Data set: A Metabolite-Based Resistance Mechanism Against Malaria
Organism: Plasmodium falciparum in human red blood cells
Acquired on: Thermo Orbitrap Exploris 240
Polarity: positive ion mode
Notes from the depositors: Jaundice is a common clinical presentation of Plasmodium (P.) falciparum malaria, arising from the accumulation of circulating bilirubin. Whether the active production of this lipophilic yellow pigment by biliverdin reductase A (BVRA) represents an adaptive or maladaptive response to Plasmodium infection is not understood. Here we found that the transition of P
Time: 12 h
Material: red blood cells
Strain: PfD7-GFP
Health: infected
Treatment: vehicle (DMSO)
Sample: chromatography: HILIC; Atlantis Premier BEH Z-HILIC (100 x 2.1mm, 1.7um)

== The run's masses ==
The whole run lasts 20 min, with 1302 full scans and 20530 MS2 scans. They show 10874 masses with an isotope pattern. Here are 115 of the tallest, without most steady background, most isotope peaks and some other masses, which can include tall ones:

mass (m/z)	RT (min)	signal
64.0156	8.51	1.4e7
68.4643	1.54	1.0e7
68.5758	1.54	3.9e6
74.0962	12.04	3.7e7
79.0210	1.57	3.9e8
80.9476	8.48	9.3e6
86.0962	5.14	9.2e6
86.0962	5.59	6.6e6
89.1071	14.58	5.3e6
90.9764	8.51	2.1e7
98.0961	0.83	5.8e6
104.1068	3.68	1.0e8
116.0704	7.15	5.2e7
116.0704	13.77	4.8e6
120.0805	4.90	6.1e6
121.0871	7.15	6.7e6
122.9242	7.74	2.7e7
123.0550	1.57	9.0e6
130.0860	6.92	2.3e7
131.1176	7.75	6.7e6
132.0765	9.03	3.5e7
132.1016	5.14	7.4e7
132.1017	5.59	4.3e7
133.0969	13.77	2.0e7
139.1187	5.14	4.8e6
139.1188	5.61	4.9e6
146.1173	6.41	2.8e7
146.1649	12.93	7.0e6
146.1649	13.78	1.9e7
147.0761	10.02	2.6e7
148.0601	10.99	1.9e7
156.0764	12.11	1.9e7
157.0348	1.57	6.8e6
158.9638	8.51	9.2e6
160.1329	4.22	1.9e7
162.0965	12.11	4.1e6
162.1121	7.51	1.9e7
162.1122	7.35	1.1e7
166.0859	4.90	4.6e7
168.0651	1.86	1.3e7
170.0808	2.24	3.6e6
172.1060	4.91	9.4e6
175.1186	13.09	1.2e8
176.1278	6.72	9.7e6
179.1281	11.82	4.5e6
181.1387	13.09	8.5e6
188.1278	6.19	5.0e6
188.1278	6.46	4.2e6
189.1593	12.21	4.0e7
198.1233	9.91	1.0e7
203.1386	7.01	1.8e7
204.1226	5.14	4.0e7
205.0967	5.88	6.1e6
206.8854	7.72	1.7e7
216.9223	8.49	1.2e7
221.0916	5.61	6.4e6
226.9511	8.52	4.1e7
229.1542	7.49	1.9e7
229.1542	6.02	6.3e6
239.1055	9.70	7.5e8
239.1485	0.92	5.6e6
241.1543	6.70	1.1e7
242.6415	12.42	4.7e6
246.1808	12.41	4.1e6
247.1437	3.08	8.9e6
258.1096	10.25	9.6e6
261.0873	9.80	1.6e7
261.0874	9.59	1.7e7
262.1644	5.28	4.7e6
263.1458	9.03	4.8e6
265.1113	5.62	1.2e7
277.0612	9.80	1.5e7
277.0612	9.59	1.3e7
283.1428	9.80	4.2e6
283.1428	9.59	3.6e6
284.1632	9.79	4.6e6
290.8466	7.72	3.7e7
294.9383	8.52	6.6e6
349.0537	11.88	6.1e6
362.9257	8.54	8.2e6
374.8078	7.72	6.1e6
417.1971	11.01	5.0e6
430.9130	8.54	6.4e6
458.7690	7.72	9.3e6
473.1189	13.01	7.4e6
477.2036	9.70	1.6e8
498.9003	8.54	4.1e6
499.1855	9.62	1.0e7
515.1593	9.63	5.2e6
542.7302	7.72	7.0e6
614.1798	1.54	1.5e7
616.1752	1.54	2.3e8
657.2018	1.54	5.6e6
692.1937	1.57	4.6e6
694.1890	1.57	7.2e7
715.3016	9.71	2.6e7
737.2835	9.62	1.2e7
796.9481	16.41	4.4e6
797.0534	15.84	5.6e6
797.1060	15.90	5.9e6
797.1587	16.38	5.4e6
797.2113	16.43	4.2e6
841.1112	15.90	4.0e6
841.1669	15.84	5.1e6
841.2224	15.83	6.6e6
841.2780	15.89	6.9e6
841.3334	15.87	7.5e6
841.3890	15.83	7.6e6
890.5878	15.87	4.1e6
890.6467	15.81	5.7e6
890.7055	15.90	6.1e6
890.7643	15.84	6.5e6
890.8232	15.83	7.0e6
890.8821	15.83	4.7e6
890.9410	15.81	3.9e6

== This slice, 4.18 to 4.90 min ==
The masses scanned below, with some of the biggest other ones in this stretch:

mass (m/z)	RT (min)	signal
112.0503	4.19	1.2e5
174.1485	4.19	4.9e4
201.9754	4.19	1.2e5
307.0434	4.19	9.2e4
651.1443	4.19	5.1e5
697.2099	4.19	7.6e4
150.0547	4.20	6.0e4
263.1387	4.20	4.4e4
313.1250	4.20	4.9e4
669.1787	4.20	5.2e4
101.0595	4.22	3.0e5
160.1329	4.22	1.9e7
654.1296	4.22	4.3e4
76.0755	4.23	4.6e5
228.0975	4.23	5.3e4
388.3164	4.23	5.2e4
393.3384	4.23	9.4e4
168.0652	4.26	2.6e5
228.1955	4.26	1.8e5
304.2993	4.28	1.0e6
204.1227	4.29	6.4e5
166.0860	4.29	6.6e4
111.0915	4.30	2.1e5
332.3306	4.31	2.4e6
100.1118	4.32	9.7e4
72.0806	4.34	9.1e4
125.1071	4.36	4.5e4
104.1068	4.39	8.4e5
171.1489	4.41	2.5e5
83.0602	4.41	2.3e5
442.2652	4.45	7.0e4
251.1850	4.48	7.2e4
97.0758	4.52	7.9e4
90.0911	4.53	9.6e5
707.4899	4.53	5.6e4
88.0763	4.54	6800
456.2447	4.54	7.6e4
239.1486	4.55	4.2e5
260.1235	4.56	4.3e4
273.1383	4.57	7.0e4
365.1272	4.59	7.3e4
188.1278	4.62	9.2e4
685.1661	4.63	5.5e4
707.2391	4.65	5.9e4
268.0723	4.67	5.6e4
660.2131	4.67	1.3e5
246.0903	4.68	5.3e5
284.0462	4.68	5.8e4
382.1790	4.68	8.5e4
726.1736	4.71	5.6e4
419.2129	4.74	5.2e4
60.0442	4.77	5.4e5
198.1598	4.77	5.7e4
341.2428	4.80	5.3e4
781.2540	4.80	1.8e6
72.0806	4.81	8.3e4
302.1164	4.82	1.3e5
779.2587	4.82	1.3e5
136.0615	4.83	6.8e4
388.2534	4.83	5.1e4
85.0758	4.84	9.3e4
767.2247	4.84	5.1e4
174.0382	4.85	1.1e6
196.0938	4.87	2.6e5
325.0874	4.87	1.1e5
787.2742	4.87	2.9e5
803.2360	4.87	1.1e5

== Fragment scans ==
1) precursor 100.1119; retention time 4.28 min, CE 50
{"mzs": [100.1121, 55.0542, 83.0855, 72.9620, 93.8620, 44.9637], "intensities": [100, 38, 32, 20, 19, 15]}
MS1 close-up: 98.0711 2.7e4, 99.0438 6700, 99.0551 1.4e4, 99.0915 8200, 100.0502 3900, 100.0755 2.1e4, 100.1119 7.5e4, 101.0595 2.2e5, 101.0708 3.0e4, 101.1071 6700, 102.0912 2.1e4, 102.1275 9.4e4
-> Ion formula C6H14N+; adduct and structure open. Likely class: Organonitrogen compounds.
Peak assignments: 55.0542: C4H7+; 83.0855: C6H11+; 100.1121: precursor

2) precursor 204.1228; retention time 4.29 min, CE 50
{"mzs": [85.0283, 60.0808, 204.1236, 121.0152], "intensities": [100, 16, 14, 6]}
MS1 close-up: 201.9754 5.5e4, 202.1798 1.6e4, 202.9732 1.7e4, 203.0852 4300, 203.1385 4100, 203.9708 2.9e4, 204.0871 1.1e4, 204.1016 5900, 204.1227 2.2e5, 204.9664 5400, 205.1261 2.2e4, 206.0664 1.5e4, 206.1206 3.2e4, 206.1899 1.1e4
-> Ion formula C9H18NO4+; adduct and structure open.
Peak assignments: 60.0808: C3H10N+; 85.0283: C4H5O2+; 204.1236: precursor

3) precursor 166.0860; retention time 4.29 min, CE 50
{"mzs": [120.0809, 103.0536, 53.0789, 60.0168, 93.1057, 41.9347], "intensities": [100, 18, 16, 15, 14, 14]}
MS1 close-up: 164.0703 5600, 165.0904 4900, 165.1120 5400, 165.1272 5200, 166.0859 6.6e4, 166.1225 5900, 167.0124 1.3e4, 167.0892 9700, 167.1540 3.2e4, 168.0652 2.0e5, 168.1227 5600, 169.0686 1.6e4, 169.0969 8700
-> Likely formula C9H11NO2 ([M+H]+, ion C9H12NO2+).
Peak assignments: 103.0536: C8H7+; 120.0809: C8H10N+
Chance of each structure for C9H11NO2 [M+H]+: Phenylalanine, NC(Cc1ccccc1)C(=O)O: 37%; not listed: 63%

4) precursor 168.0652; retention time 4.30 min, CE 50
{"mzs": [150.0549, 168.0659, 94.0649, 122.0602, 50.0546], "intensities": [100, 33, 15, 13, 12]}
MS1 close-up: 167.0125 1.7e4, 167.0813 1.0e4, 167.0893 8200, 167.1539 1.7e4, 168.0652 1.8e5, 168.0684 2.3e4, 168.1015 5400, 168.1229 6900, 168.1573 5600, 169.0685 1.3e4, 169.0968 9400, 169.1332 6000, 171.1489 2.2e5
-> Likely formula C8H9NO3 ([M+H]+, ion C8H10NO3+). Likely class: Pyridines and derivatives.
Peak assignments: 94.0649: C6H8N+; 122.0602: C7H8NO+; 150.0549: C8H8NO2+; 168.0659: precursor
Chance of each structure for C8H9NO3 [M+H]+: Pyridoxal, Cc1ncc(CO)c(C=O)c1O: 15%; not listed: 85%

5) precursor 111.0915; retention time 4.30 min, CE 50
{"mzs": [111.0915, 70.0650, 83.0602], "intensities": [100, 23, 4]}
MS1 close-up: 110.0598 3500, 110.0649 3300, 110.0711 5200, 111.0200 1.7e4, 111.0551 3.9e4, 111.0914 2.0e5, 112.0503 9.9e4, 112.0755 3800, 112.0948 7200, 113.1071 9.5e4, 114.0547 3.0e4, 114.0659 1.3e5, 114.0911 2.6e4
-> Ion formula C6H11N2+; adduct and structure open.
Peak assignments: 70.0650: C4H8N+; 83.0602: C4H7N2+; 111.0915: precursor

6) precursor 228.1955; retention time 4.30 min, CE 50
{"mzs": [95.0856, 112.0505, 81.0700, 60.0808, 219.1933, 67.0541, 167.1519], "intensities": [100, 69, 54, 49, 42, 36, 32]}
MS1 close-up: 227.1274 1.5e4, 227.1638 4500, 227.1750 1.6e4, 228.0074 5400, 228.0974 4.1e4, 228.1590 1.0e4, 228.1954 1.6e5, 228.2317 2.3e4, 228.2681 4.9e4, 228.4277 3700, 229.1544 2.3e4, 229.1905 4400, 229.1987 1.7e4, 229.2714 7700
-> Ion formula C13H26NO2+; adduct and structure open.
Peak assignments: 60.0808: C3H10N+; 67.0541: C5H7+; 81.0700: C6H9+; 95.0856: C7H11+

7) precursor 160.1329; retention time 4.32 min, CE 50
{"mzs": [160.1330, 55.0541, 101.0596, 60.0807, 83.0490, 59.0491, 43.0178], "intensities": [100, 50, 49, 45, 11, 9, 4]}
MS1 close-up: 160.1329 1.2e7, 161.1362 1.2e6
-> Ion formula C8H18NO2+; adduct and structure open.
Peak assignments: 43.0178: C2H3O+; 55.0541: C4H7+; 59.0491: C3H7O+; 60.0807: C3H10N+; 83.0490: C5H7O+; 101.0596: C5H9O2+; 160.1330: precursor

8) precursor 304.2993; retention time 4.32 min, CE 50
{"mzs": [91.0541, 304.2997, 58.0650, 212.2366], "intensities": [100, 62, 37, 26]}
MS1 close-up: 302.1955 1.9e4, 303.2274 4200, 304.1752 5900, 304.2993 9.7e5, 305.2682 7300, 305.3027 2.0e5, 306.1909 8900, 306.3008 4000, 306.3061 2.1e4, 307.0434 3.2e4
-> Benzododecinium, CCCCCCCCCCCC[N+](C)(C)Cc1ccccc1 or a close isomer (C21H38N, [M]+). Likely class: Benzene and substituted derivatives.
Peak assignments: 58.0650: C3H8N+; 91.0541: C7H7+; 212.2366: C14H30N+; 304.2997: precursor

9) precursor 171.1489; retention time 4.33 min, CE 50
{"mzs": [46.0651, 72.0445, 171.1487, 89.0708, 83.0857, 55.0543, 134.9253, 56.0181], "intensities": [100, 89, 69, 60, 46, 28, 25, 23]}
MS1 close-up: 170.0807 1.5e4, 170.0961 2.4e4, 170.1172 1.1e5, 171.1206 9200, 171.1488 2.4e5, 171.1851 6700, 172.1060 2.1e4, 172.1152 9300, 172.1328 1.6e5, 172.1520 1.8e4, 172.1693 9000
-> Best structure, with high confidence: 3-Cyclohexyl-1,1-dimethylurea, CN(C)C(=O)NC1CCCCC1 (C9H18N2O, [M+H]+). Likely class: Organic carbonic acids and derivatives.
Peak assignments: 46.0651: C2H8N+; 55.0543: C4H7+; 72.0445: C3H6NO+; 83.0857: C6H11+ from *C1CCCCC1; 89.0708: C3H9N2O+; 171.1487: precursor
Chance of each structure for C9H18N2O [M+H]+: 3-Cyclohexyl-1,1-dimethylurea, CN(C)C(=O)NC1CCCCC1: 92%; not listed: 8%

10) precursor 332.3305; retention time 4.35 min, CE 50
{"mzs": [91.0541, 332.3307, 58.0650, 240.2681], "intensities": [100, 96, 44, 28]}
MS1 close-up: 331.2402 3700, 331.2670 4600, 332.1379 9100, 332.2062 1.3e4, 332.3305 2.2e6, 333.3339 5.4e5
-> Benzyl-dimethyl-tetradecylammonium, CCCCCCCCCCCCCC[N+](C)(C)Cc1ccccc1 or a close isomer (C23H42N, [M]+). Likely class: Benzene and substituted derivatives.
Peak assignments: 58.0650: C3H8N+; 91.0541: C7H7+; 240.2681: C16H34N+; 332.3307: precursor

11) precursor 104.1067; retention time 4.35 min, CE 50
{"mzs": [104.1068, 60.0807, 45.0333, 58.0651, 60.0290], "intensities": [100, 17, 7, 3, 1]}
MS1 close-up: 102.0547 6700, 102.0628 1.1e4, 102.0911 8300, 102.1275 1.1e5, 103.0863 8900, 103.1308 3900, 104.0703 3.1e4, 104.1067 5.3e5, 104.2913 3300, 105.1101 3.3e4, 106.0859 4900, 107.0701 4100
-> Ion formula C5H14NO+; adduct and structure open. Likely class: Organonitrogen compounds.
Peak assignments: 45.0333: C2H5O+; 58.0651: C3H8N+; 60.0807: C3H10N+; 104.1068: precursor

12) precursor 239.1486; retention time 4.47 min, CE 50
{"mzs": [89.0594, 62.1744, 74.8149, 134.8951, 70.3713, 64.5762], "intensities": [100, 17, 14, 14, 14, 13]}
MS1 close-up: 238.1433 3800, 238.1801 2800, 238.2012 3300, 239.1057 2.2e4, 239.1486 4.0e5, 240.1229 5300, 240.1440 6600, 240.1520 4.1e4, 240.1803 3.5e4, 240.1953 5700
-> Ion formula C10H23O6+; adduct and structure open. A better scan would help confirm this.
Peak assignments: 89.0594: C4H9O2+
Chance of each structure for C10H22O6 [M+H]+: pentaethylene glycol, OCCOCCOCCOCCOCCO: 47%; not listed: 53%

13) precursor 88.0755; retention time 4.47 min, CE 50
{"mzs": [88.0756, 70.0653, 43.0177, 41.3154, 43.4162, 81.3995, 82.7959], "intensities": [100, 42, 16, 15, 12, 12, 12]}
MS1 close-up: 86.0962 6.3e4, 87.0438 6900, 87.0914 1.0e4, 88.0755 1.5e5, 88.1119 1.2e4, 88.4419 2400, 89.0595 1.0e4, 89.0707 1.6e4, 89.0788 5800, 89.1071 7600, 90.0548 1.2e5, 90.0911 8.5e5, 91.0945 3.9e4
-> Likely formula C4H9NO ([M+H]+, ion C4H10NO+).
Peak assignments: 43.0177: C2H3O+; 70.0653: C4H8N+; 88.0756: precursor
Chance of each structure for C4H9NO [M+H]+: Dimethylacetamide, CC(=O)N(C)C: 24%; 3-aminobutan-2-one, CC(=O)C(C)N: 7%; pyrrolidin-3-ol, OC1CCNC1: 4%; 2-(1-Aziridinyl)ethanol, OCCN1CC1: 3%; not listed: 62%

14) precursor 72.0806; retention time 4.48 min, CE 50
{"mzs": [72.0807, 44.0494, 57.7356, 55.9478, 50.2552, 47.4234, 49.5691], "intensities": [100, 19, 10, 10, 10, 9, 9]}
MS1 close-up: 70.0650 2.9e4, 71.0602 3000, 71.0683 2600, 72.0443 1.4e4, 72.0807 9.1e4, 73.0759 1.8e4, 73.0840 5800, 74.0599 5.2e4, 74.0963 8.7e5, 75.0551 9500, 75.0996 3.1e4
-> Ion formula C4H10N+; adduct and structure open. A better scan would help confirm this.

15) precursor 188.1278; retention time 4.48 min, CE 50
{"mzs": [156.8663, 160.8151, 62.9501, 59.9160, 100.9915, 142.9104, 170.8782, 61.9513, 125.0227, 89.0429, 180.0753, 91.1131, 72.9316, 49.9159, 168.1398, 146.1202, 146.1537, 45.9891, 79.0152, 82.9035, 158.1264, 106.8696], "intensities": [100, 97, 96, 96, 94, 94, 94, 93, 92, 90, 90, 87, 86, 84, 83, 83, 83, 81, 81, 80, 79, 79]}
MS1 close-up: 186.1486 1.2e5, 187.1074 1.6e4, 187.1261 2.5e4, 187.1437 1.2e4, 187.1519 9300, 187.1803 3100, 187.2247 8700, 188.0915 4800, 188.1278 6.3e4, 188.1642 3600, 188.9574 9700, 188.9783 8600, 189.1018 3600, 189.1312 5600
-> Ion formula probably C9H18NO3+. Much of the strong signal is not assigned to this ion.

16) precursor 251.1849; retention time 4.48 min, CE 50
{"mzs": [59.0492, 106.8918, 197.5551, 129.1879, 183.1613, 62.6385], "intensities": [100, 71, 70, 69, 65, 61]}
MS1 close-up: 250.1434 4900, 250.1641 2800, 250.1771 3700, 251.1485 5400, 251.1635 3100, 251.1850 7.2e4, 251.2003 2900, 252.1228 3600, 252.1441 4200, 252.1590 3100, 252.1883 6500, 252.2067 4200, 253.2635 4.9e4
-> Ion formula probably C12H27O5+. Much of the strong signal is not assigned to this ion.

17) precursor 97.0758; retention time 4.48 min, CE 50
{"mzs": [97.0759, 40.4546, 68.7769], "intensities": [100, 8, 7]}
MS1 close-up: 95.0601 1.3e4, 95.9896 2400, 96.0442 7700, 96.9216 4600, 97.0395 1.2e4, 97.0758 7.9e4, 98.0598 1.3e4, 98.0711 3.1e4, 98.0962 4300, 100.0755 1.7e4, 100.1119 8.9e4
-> Ion formula C5H9N2+; adduct and structure open. A better scan would help confirm this.

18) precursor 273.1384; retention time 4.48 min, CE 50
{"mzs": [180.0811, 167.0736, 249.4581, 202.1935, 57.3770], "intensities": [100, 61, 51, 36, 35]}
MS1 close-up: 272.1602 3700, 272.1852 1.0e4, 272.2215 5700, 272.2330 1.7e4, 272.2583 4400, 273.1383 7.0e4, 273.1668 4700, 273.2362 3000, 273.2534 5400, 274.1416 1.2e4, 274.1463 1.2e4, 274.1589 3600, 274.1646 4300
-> Ion formula C19H17N2+; adduct and structure open. A better scan would help confirm this.
Peak assignments: 167.0736: C12H9N+•; 180.0811: C13H10N+
Chance of each structure for C19H16N2 [M+H]+: 9-(2-pyridin-2-ylethyl)carbazole, c1ccc(CCn2c3ccccc3c3ccccc32)nc1: 7%; 9-(2-pyridin-4-ylethyl)carbazole, c1ccc2c(c1)c1ccccc1n2CCc1ccncc1: 5%; not listed: 88%

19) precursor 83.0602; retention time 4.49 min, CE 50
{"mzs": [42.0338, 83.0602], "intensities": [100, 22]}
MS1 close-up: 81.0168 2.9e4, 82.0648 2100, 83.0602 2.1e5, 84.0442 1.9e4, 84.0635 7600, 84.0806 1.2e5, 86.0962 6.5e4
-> Ion formula C4H7N2+; adduct and structure open. A better scan would help confirm this.
Peak assignments: 42.0338: C2H4N+; 83.0602: precursor

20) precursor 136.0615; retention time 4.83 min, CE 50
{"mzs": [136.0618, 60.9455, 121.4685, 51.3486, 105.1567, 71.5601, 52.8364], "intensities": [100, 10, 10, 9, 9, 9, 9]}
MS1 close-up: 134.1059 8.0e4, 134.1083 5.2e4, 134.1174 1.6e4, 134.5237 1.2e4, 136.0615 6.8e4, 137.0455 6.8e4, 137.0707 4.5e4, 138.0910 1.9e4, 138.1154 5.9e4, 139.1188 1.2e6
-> Ion formula C5H6N5+; adduct and structure open. A better scan would help confirm this.

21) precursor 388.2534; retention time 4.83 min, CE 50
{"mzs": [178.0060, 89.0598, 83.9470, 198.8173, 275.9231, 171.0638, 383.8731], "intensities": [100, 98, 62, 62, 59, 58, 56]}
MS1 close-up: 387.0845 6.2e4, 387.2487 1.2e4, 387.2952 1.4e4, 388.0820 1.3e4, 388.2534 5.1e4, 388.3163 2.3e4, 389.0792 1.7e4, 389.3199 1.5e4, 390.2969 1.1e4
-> Ion formula probably C16H38NO9+. A better scan would help confirm this.

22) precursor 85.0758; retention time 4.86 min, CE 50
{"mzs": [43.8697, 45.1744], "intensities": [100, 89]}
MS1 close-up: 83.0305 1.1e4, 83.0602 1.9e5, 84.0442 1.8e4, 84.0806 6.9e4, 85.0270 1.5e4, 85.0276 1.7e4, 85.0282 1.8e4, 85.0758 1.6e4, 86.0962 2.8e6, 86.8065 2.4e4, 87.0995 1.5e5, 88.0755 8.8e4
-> Ion formula C4H9N2+; adduct and structure open. A better scan would help confirm this. The spectrum may be mixed.

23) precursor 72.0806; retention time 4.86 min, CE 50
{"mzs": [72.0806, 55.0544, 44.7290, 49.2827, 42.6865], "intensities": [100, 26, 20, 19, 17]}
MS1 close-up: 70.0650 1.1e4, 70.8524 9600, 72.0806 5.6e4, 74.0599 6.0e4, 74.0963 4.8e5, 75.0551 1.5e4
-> Ion formula C4H10N+; adduct and structure open. A better scan would help confirm this.

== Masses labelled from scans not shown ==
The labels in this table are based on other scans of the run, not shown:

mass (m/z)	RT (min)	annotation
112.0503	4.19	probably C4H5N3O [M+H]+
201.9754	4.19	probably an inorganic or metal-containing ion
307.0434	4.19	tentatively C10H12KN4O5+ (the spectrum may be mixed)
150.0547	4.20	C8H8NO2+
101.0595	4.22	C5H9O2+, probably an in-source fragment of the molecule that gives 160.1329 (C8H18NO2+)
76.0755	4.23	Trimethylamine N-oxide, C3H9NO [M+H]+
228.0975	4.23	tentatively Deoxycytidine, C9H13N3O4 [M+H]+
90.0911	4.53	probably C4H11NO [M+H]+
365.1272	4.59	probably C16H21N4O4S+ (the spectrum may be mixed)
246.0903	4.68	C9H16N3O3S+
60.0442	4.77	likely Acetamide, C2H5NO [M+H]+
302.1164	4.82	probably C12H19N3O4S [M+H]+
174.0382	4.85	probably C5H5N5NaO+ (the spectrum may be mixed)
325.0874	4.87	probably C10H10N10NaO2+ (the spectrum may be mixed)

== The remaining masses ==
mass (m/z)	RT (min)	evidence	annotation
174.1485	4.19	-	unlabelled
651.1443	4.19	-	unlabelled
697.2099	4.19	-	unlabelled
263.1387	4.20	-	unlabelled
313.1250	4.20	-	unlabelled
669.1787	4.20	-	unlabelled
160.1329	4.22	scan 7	C8H18NO2+
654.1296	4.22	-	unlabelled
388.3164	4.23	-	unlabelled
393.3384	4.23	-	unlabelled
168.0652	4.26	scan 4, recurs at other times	probably C8H9NO3 [M+H]+ (perhaps background, or a peak's tail)
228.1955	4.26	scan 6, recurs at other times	C13H26NO2+ (perhaps background, or a peak's tail)
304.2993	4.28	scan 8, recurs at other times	Benzododecinium or an isomer, C21H38N [M]+, usually a lab contaminant (perhaps background, or a peak's tail)
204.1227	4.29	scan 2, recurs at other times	C9H18NO4+ (perhaps background, or a peak's tail)
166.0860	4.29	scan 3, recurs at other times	probably C9H11NO2 [M+H]+ (perhaps background, or a peak's tail)
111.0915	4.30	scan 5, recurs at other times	C6H11N2+ (perhaps background, or a peak's tail)
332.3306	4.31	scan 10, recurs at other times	Benzyl-dimethyl-tetradecylammonium or an isomer, C23H42N [M]+, usually a lab contaminant (perhaps background, or a peak's tail)
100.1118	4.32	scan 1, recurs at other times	C6H14N+ (perhaps background, or a peak's tail)
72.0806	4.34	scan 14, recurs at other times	probably C4H10N+ (perhaps background, or a peak's tail)
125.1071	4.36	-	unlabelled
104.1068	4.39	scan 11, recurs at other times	C5H14NO+ (perhaps background, or a peak's tail)
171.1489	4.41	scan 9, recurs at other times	3-Cyclohexyl-1,1-dimethylurea, C9H18N2O [M+H]+ (perhaps background, or a peak's tail)
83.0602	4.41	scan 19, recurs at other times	probably C4H7N2+ (perhaps background, or a peak's tail)
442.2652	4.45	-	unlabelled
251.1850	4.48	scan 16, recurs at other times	tentatively C12H27O5+ (the spectrum may be mixed) (perhaps background, or a peak's tail)
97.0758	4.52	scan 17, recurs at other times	probably C5H9N2+ (perhaps background, or a peak's tail)
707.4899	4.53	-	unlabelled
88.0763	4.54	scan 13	probably C4H9NO [M+H]+
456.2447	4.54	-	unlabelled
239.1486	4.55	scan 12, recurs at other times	probably C10H23O6+ (perhaps background, or a peak's tail)
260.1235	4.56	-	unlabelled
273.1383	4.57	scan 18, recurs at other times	probably C19H17N2+ (perhaps background, or a peak's tail)
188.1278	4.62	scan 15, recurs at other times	tentatively C9H18NO3+ (the spectrum may be mixed) (perhaps background, or a peak's tail)
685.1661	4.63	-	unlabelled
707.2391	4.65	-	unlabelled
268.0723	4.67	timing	probably [M+Na]+ of the molecule that gives 246.0903 (C9H15N3O3S)
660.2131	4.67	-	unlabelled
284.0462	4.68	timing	probably [M+K]+ of the molecule that gives 246.0903 (C9H15N3O3S)
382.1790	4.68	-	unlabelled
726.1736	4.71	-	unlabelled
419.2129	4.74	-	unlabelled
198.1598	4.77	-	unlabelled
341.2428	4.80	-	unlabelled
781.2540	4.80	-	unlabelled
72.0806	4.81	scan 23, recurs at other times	probably C4H10N+ (perhaps background, or a peak's tail)
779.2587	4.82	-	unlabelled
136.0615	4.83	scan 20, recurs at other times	probably C5H6N5+ (perhaps background, or a peak's tail)
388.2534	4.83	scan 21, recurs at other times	tentatively C16H38NO9+ (perhaps background, or a peak's tail)
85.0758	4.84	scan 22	probably C4H9N2+ (the spectrum may be mixed)
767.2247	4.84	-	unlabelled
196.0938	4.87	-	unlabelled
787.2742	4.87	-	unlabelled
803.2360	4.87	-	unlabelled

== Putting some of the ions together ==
- At 4.68 min, 3 masses probably come from one molecule, C9H15N3O3S: 246.0903 [M+H]+, 268.0723 [M+Na]+ and 284.0462 [M+K]+.